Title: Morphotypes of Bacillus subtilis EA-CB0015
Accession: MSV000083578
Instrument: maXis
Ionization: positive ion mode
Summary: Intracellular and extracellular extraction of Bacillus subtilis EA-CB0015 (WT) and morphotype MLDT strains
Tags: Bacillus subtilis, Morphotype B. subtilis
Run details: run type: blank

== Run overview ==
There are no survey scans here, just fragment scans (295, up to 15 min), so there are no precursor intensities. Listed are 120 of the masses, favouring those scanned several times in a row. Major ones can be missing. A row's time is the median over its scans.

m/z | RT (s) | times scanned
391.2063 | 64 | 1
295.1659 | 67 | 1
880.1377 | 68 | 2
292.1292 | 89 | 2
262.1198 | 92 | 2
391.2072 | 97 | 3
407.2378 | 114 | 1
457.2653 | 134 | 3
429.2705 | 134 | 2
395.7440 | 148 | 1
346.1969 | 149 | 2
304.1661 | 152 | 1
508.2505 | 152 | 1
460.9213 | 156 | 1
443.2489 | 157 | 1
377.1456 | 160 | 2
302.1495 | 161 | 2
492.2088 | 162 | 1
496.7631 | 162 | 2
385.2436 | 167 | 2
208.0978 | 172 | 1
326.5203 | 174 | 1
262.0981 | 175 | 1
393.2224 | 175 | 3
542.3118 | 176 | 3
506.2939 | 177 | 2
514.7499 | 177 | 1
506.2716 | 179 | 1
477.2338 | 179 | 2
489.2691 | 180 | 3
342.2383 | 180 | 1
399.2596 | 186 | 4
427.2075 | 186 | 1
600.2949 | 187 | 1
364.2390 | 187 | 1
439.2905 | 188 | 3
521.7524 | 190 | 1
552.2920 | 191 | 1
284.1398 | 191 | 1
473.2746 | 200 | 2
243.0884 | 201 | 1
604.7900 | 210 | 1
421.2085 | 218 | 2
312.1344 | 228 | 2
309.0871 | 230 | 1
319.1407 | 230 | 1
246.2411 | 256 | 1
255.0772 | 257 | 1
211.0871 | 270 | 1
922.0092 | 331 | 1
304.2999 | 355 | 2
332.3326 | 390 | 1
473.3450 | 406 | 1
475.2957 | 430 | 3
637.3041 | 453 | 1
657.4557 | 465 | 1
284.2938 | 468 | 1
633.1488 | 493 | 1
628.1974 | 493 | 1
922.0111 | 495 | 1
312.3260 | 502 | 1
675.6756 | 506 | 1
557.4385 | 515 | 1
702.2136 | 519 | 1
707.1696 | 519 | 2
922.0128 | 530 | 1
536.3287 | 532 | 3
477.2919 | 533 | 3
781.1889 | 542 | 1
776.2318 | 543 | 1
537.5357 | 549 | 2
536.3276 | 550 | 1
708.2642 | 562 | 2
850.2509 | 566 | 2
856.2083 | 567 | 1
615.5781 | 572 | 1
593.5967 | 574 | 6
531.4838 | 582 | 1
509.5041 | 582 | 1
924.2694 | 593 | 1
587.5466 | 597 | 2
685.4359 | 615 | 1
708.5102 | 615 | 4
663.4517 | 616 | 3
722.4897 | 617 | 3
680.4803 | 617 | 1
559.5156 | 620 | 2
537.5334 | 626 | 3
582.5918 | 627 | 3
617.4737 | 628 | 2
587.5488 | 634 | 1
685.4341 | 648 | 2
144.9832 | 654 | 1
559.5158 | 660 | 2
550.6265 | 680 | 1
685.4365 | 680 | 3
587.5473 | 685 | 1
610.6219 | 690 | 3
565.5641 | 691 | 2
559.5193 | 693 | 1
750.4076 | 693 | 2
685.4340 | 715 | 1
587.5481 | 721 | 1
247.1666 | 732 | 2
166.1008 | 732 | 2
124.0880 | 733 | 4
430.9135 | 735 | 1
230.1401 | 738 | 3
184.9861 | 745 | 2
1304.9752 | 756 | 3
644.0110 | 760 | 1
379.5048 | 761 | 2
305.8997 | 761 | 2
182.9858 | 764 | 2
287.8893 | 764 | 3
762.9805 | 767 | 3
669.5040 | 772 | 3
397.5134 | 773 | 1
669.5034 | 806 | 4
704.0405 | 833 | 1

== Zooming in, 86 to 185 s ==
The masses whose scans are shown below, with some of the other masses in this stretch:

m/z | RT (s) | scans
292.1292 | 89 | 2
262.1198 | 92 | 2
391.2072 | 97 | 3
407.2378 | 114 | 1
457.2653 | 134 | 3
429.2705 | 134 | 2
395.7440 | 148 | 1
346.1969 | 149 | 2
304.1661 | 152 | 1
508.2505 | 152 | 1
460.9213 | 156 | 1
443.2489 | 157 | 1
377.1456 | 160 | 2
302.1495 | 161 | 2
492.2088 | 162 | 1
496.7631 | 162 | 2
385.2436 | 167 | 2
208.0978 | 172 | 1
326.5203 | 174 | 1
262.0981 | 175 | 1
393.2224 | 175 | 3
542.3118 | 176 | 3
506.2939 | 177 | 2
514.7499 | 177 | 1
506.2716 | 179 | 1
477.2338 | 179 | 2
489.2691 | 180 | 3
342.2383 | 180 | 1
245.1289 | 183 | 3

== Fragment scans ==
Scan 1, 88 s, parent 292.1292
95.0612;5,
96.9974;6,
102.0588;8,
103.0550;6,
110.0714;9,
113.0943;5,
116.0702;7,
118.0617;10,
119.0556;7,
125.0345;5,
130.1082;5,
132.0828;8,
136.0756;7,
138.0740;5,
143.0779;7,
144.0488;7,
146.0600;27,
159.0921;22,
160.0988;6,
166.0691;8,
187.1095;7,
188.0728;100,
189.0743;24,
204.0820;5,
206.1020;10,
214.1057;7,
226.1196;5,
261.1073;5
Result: Tentative composition C14H18N3O4+.
Peak assignments: 95.0612: C5H7N2+; 103.0550: C8H7+; 110.0714: C5H8N3+; 116.0702: C5H10NO2+; 118.0617: C3H8N3O2+; 125.0345: C5H5N2O2+; 136.0756: C8H10NO+; 146.0600: C9H8NO+; 159.0921: C10H11N2+; 187.1095: C8H15N2O3+; 188.0728: C11H10NO2+; 226.1196: C10H16N3O3+ loss of C4H2O
Candidates for C14H17N3O4 [M+H]+, with the chance of each: NC(CO)C(=O)NC(Cc1c[nH]c2ccccc12)C(=O)O 0.21; not listed 0.79

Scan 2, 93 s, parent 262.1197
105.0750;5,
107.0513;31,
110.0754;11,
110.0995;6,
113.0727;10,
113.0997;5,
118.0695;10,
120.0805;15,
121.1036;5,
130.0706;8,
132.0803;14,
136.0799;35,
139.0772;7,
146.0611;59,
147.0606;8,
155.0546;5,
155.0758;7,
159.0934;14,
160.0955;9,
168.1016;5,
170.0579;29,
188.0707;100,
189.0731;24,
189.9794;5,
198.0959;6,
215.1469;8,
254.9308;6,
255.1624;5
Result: Tentatively Glycyl-tryptophan, NCC(=O)NC(Cc1c[nH]c2ccccc12)C(=O)O or a related isomer (C13H15N3O3, [M+H]+).
Peak assignments: 120.0805: C8H10N+; 132.0803: C9H10N+; 139.0772: C8H11O2+; 146.0611: C9H8NO+; 159.0934: C10H11N2+; 168.1016: C9H14NO2+ loss of C4H2N2O; 170.0579: C6H8N3O3+ loss of C7H8; 188.0707: C11H10NO2+ loss of C2H6N2O

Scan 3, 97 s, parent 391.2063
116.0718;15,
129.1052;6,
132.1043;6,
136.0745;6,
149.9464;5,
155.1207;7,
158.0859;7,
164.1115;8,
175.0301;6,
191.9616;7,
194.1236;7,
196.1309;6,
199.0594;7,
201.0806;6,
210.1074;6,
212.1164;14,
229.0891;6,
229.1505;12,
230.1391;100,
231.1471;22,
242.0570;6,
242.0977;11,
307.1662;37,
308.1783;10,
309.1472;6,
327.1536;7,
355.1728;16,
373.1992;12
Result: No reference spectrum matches. No formula scored well. Mass differences fit H2O to 373.1992. Fragments with one fitting formula: 116.0718 C5H10NO2+.

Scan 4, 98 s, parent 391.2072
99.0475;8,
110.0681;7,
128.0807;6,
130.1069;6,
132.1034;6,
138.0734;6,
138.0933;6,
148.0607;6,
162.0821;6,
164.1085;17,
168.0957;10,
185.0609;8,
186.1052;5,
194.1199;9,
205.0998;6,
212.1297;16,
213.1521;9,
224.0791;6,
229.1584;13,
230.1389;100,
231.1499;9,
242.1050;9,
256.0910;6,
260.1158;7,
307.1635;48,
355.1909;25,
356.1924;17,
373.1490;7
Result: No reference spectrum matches. No formula scored well. Fragments with one fitting formula: 164.1085 C10H14NO+, 132.1034 C6H14NO2+.

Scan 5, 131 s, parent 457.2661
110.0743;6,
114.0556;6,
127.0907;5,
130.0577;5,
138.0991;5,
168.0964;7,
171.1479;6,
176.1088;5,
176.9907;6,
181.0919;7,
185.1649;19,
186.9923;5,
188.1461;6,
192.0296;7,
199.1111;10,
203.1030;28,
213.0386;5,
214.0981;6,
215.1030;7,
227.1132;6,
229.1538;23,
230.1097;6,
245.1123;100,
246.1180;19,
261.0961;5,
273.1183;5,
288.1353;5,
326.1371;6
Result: Likely formula C21H36N4O7 ([M+H]+, ion C21H37N4O7+). A better scan would help confirm this.
Peak assignments: 114.0556: C5H8NO2+; 176.1088: C11H14NO+; 185.1649: C10H21N2O+; 192.0296: C9H6NO4+; 203.1030: C8H15N2O4+; 214.0981: C12H12N3O+; 215.1030: C9H15N2O4+; 229.1538: C11H21N2O3+; 245.1123: C10H17N2O5+; 273.1183: C10H17N4O5+; 326.1371: C14H20N3O6+

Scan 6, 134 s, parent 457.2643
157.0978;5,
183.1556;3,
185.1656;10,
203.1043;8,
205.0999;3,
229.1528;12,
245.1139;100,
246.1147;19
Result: Tentative composition C21H37N4O7+. A better scan would help confirm this.
Peak assignments: 157.0978: C7H13N2O2+; 185.1656: C10H21N2O+; 203.1043: C8H15N2O4+; 245.1139: C10H17N2O5+

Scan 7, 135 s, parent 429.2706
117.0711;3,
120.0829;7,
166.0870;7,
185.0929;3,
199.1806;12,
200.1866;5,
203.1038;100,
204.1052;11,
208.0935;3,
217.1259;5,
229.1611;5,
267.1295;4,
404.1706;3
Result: Likely formula C20H36N4O6 ([M+H]+, ion C20H37N4O6+). A better scan would help confirm this.
Peak assignments: 166.0870: C9H12NO2+; 199.1806: C11H23N2O+; 203.1038: C8H15N2O4+; 229.1611: C16H21O+; 267.1295: C8H19N4O6+

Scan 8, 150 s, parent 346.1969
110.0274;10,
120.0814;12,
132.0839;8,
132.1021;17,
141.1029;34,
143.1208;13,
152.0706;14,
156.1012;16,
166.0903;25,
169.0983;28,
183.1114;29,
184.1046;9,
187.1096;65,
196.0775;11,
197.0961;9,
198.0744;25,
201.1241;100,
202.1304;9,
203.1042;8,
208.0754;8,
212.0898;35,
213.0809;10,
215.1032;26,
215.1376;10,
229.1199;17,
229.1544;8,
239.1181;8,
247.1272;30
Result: Likely formula C15H27N3O6 ([M+H]+, ion C15H28N3O6+).
Peak assignments: 120.0814: C8H10N+; 132.1021: C6H14NO2+; 141.1029: C7H13N2O+; 152.0706: C8H10NO2+; 156.1012: C8H14NO2+; 169.0983: C8H13N2O2+; 187.1096: C8H15N2O3+; 197.0961: C14H13O+; 198.0744: C4H12N3O6+; 201.1241: C9H17N2O3+; 203.1042: C8H15N2O4+; 212.0898: C5H14N3O6+; 215.1032: C9H15N2O4+; 229.1199: C10H17N2O4+; 229.1544: C11H21N2O3+
Candidates for C15H27N3O6 [M+H]+, with the chance of each: Val-Asp-Ile, CCC(C)C(NC(=O)C(CC(=O)O)NC(=O)C(N)C(C)C)C(=O)O 0.07; Val-Asp-Leu, CC(C)CC(NC(=O)C(CC(=O)O)NC(=O)C(N)C(C)C)C(=O)O 0.05; Leu-Asp-Val, CC(C)CC(N)C(=O)NC(CC(=O)O)C(=O)NC(C(=O)O)C(C)C 0.05; not listed 0.83

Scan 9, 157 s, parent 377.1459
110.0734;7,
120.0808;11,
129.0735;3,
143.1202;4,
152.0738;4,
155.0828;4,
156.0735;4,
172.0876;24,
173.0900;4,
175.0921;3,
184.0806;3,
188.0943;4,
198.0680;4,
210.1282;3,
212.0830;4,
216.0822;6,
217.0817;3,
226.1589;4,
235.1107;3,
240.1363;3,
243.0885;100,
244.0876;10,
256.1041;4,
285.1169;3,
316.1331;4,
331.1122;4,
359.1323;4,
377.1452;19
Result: [M+H]+ of C17H20N4O6, probably Riboflavin, Cc1cc2nc3c(=O)[nH]c(=O)nc-3n(CC(O)C(O)C(O)CO)c2cc1C.
Peak assignments: 120.0808: C8H10N+; 172.0876: C10H10N3+; 212.0830: C12H10N3O+; 216.0822: C16H10N+; 244.0876: C16H10N3+; 377.1452: C17H21N4O6+ (precursor)
Candidates for C17H20N4O6 [M+H]+, with the chance of each: Riboflavin, Cc1cc2nc3c(=O)[nH]c(=O)nc-3n(CC(O)C(O)C(O)CO)c2cc1C 0.87; not listed 0.13

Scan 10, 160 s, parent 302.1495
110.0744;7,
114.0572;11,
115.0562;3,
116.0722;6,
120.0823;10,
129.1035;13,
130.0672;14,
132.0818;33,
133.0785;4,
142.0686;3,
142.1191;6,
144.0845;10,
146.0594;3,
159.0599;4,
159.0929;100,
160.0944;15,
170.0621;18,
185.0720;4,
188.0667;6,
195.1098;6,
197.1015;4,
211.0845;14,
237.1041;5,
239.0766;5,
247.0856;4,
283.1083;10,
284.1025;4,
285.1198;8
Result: [M+H]+ of C16H19N3O3; probably trp-pro, NC(Cc1c[nH]c2ccccc12)C(=O)N1CCCC1C(=O)O or a near isomer. Likely class: Carboxylic acids and derivatives. A better scan would help confirm this.
Peak assignments: 116.0722: C5H10NO2+; 120.0823: C8H10N+; 129.1035: C6H13N2O+; 132.0818: C9H10N+; 159.0929: C10H11N2+; 170.0621: C11H8NO+; 237.1041: C15H13N2O+

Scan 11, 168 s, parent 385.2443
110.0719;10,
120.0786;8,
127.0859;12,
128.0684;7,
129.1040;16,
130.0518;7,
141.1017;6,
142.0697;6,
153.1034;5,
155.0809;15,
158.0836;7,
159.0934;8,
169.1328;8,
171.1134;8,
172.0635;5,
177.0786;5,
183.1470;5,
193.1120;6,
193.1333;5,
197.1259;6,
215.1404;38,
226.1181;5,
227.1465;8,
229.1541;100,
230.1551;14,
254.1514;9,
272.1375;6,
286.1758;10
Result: Tentative composition C18H33N4O5+.
Peak assignments: 110.0719: C5H8N3+; 127.0859: C6H11N2O+; 129.1040: C6H13N2O+; 141.1017: C7H13N2O+; 153.1034: C8H13N2O+; 155.0809: C7H11N2O2+; 159.0934: C10H11N2+; 169.1328: C9H17N2O+; 171.1134: C8H15N2O2+; 177.0786: C8H9N4O+; 193.1333: C11H17N2O+; 197.1259: C5H17N4O4+; 215.1404: C10H19N2O3+; 226.1181: C10H16N3O3+; 229.1541: C11H21N2O3+; 254.1514: C12H20N3O3+; 286.1758: C13H24N3O4+ loss of C5H9NO

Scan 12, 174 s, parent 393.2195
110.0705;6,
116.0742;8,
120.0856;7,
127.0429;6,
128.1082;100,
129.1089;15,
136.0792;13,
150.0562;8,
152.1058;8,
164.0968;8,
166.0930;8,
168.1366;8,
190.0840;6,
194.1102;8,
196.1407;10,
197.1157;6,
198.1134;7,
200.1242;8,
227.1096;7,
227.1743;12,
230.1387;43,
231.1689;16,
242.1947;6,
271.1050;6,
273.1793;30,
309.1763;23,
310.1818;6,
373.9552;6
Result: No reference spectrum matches. No formula scored well. Mass differences fit C6H10O5 to 231.1689. Fragments with one fitting formula: 128.1082 C7H14NO+.

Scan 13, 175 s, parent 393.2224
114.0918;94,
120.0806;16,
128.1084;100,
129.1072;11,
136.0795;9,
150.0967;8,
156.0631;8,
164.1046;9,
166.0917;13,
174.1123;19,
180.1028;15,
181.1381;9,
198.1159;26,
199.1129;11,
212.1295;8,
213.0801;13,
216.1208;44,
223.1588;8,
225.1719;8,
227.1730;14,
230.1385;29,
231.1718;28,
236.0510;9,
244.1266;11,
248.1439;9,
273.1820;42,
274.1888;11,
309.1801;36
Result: Tentative composition C17H33N2O8+.
Peak assignments: 114.0918: C6H12NO+; 120.0806: C8H10N+; 128.1084: C7H14NO+; 174.1123: C8H16NO3+; 180.1028: C10H14NO2+; 199.1129: C14H15O+; 212.1295: C11H18NO3+; 230.1385: C11H20NO4+; 231.1718: C11H23N2O3+; 273.1820: C13H25N2O4+; 309.1801: C16H25N2O4+

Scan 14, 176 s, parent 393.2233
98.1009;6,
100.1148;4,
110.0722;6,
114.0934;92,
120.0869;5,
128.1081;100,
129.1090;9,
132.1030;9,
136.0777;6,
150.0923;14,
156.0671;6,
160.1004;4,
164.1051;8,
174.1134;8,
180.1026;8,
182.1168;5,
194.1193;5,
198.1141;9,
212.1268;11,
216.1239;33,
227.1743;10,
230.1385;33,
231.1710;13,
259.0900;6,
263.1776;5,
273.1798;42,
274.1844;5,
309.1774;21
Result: Tentative composition C17H33N2O8+.
Peak assignments: 128.1081: C7H14NO+; 132.1030: C6H14NO2+; 150.0923: C9H12NO+; 156.0671: C7H10NO3+; 174.1134: C8H16NO3+; 180.1026: C10H14NO2+; 182.1168: C10H16NO2+; 194.1193: C11H16NO2+; 198.1141: C10H16NO3+; 212.1268: C11H18NO3+; 216.1239: C10H18NO4+; 227.1743: C12H23N2O2+; 230.1385: C11H20NO4+; 231.1710: C11H23N2O3+; 263.1776: C15H23N2O2+; 273.1798: C13H25N2O4+

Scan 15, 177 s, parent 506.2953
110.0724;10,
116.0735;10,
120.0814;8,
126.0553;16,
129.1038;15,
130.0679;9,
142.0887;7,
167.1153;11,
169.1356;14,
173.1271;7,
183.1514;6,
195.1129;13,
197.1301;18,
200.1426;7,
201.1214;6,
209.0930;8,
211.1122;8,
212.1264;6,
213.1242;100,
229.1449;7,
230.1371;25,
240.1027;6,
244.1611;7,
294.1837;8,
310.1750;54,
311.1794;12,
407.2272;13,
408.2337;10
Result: Likely formula C25H39N5O6 ([M+H]+, ion C25H40N5O6+). Likely class: Polypeptides. A better scan would help confirm this.
Peak assignments: 110.0724: C5H8N3+; 120.0814: C8H10N+; 126.0553: C6H8NO2+; 129.1038: C6H13N2O+; 167.1153: C4H15N4O3+; 169.1356: C9H17N2O+; 183.1514: C10H19N2O+; 195.1129: C10H15N2O2+; 197.1301: C10H17N2O2+; 200.1426: C14H18N+; 209.0930: C10H13N2O3+; 211.1122: C15H15O+; 212.1264: C6H18N3O5+; 213.1242: C10H17N2O3+; 240.1027: C15H14NO2+; 407.2272: C20H31N4O5+ loss of C5H9NO
Candidates for C25H39N5O6 [M+H]+, with the chance of each: CC(C)C(N)C(=O)N1CCCC1C(=O)N1CCCC1C(=O)N1CCCC1C(=O)N1CCCC1C(=O)O (in silico) 0.18; not listed 0.82

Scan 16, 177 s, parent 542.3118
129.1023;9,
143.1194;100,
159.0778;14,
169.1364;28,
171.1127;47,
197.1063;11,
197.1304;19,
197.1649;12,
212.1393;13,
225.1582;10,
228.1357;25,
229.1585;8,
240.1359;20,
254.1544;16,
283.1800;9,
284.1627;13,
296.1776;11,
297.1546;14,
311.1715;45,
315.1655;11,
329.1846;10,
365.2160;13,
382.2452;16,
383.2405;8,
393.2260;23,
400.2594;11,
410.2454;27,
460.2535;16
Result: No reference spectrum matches. No formula scored well. Fragments with one fitting formula: 143.1194 C7H15N2O+.

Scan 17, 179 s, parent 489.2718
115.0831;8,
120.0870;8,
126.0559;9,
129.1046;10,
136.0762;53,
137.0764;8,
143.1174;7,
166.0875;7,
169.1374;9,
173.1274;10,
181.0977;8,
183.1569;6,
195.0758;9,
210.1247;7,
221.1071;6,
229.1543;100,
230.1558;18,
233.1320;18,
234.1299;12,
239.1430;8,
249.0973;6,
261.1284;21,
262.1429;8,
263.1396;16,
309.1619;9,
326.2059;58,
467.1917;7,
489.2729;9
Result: Likely formula C25H36N4O6 ([M+H]+, ion C25H37N4O6+). A better scan would help confirm this.
Peak assignments: 126.0559: C6H8NO2+; 136.0762: C8H10NO+; 143.1174: C7H15N2O+; 166.0875: C9H12NO2+; 173.1274: C8H17N2O2+; 181.0977: C9H13N2O2+; 195.0758: C9H11N2O3+; 210.1247: C10H16N3O2+; 221.1071: C15H13N2+; 229.1543: C11H21N2O3+; 233.1320: C18H17+; 234.1299: C17H16N+; 239.1430: C17H19O+; 249.0973: C11H13N4O3+; 261.1284: C19H17O+; 263.1396: C14H19N2O3+; 326.2059: C16H28N3O4+; 489.2729: C25H37N4O6+ (precursor)

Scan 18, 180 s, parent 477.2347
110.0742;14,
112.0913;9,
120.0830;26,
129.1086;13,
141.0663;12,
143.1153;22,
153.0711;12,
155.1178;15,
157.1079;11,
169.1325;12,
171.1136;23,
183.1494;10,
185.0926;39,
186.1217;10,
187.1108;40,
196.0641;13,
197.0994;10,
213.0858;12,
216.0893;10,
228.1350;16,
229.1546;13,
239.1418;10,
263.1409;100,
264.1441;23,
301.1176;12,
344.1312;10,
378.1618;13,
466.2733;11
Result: Tentative composition C23H33N4O7+. A better scan would help confirm this.
Peak assignments: 141.0663: C6H9N2O2+; 153.0711: C12H9+; 155.1178: C8H15N2O+; 157.1079: C6H13N4O+; 169.1325: C9H17N2O+; 171.1136: C8H15N2O2+; 183.1494: C10H19N2O+; 185.0926: C8H13N2O3+; 213.0858: C9H13N2O4+; 228.1350: C10H18N3O3+; 229.1546: C11H21N2O3+; 263.1409: C14H19N2O3+; 344.1312: C22H18NO3+

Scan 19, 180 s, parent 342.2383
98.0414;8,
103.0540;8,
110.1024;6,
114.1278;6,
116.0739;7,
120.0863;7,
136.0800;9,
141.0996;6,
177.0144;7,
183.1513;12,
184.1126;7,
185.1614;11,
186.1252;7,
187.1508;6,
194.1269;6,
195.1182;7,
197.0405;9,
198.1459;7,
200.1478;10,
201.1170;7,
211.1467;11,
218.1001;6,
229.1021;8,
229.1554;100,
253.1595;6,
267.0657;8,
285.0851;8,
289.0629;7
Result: Tentative composition C17H32N3O4+.
Peak assignments: 103.0540: C8H7+; 114.1278: C7H16N+; 183.1513: C10H19N2O+; 184.1126: C13H14N+; 186.1252: C8H16N3O2+; 195.1182: C15H15+; 229.1554: C11H21N2O3+
Candidates for C17H31N3O4 [M+H]+, with the chance of each: diprotin A, CCC(C)C(N)C(=O)N1CCCC1C(=O)NC(C(=O)O)C(C)CC 0.23; CCC(C)C(N)C(=O)N1CCC(C(=O)NC(C(=O)O)C(C)C)CC1 0.05; Leu-Pro-Ile, CCC(C)C(NC(=O)C1CCCN1C(=O)C(N)CC(C)C)C(=O)O 0.05; CC(C)CC(N)C(=O)N1CCC(C(=O)NC(C(=O)O)C(C)C)CC1 0.04; Leu-Pro-Leu, CC(C)CC(N)C(=O)N1CCCC1C(=O)NC(CC(C)C)C(=O)O 0.03; not listed 0.60

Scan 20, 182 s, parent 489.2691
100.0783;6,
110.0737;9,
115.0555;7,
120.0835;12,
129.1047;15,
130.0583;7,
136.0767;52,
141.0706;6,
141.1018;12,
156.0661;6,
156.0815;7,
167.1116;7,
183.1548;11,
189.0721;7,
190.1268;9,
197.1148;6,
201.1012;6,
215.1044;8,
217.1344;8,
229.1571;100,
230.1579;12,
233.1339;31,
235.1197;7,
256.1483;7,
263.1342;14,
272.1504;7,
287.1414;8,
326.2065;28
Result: Likely formula C25H36N4O6 ([M+H]+, ion C25H37N4O6+). Likely class: Polypeptides. A better scan would help confirm this.
Peak assignments: 115.0555: C9H7+; 136.0767: C8H10NO+; 141.0706: C11H9+; 141.1018: C7H13N2O+; 156.0661: C7H10NO3+; 156.0815: C11H10N+; 189.0721: C15H9+; 197.1148: C6H17N2O5+; 201.1012: C12H13N2O+; 215.1044: C9H15N2O4+; 217.1344: C13H17N2O+; 229.1571: C11H21N2O3+; 233.1339: C18H17+; 263.1342: C9H19N4O5+; 272.1504: C13H22NO5+; 287.1414: C16H19N2O3+; 326.2065: C16H28N3O4+

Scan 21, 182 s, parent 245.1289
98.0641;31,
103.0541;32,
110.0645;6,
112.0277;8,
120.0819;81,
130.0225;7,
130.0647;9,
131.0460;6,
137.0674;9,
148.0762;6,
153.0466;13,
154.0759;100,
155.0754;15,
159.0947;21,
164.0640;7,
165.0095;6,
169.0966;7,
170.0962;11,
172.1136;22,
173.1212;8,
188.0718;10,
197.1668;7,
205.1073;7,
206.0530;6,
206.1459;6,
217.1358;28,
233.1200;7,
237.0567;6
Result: Likely formula C14H16N2O2 ([M+H]+, ion C14H17N2O2+).
Peak assignments: 103.0541: C8H7+; 120.0819: C8H10N+; 130.0647: C9H8N+; 148.0762: C9H10NO+ loss of C5H7NO; 169.0966: C8H13N2O2+ loss of C6H4; 170.0962: C12H12N+ loss of C2H5NO2; 172.1136: C12H14N+ loss of C2H3NO2; 188.0718: C11H10NO2+ loss of C3H7N; 217.1358: C13H17N2O+ loss of CO
Candidates for C14H16N2O2 [M+H]+, with the chance of each: cyclo(L-Phe-D-Pro), O=C1NC(Cc2ccccc2)C(=O)N2CCCC12 0.26; not listed 0.74

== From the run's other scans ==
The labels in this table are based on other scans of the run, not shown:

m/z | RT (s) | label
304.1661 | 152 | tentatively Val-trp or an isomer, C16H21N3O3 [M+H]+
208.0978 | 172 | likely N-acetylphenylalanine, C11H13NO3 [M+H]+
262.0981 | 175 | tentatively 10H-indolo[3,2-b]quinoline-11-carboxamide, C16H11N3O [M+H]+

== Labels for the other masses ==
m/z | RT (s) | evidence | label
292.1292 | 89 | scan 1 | tentatively C14H18N3O4+
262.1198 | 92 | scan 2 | tentatively Glycyl-tryptophan or an isomer, C13H15N3O3 [M+H]+
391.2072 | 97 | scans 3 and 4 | no label
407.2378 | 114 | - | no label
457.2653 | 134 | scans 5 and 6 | probably C21H36N4O7 [M+H]+
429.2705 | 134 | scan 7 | probably C20H36N4O6 [M+H]+
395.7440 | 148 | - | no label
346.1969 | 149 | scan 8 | probably C15H27N3O6 [M+H]+
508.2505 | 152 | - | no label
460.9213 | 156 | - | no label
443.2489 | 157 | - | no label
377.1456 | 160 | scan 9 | likely Riboflavin, C17H20N4O6 [M+H]+
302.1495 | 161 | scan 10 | likely trp-pro or an isomer, C16H19N3O3 [M+H]+
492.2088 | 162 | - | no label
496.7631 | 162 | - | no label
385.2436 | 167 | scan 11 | tentatively C18H33N4O5+
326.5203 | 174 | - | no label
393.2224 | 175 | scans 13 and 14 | tentatively C17H33N2O8+
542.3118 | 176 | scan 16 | no label
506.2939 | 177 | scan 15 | probably C25H39N5O6 [M+H]+
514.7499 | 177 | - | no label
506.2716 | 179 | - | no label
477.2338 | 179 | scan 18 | tentatively C23H33N4O7+
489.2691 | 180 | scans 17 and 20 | probably C25H36N4O6 [M+H]+
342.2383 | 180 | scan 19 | tentatively C17H32N3O4+
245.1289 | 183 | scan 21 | probably C14H16N2O2 [M+H]+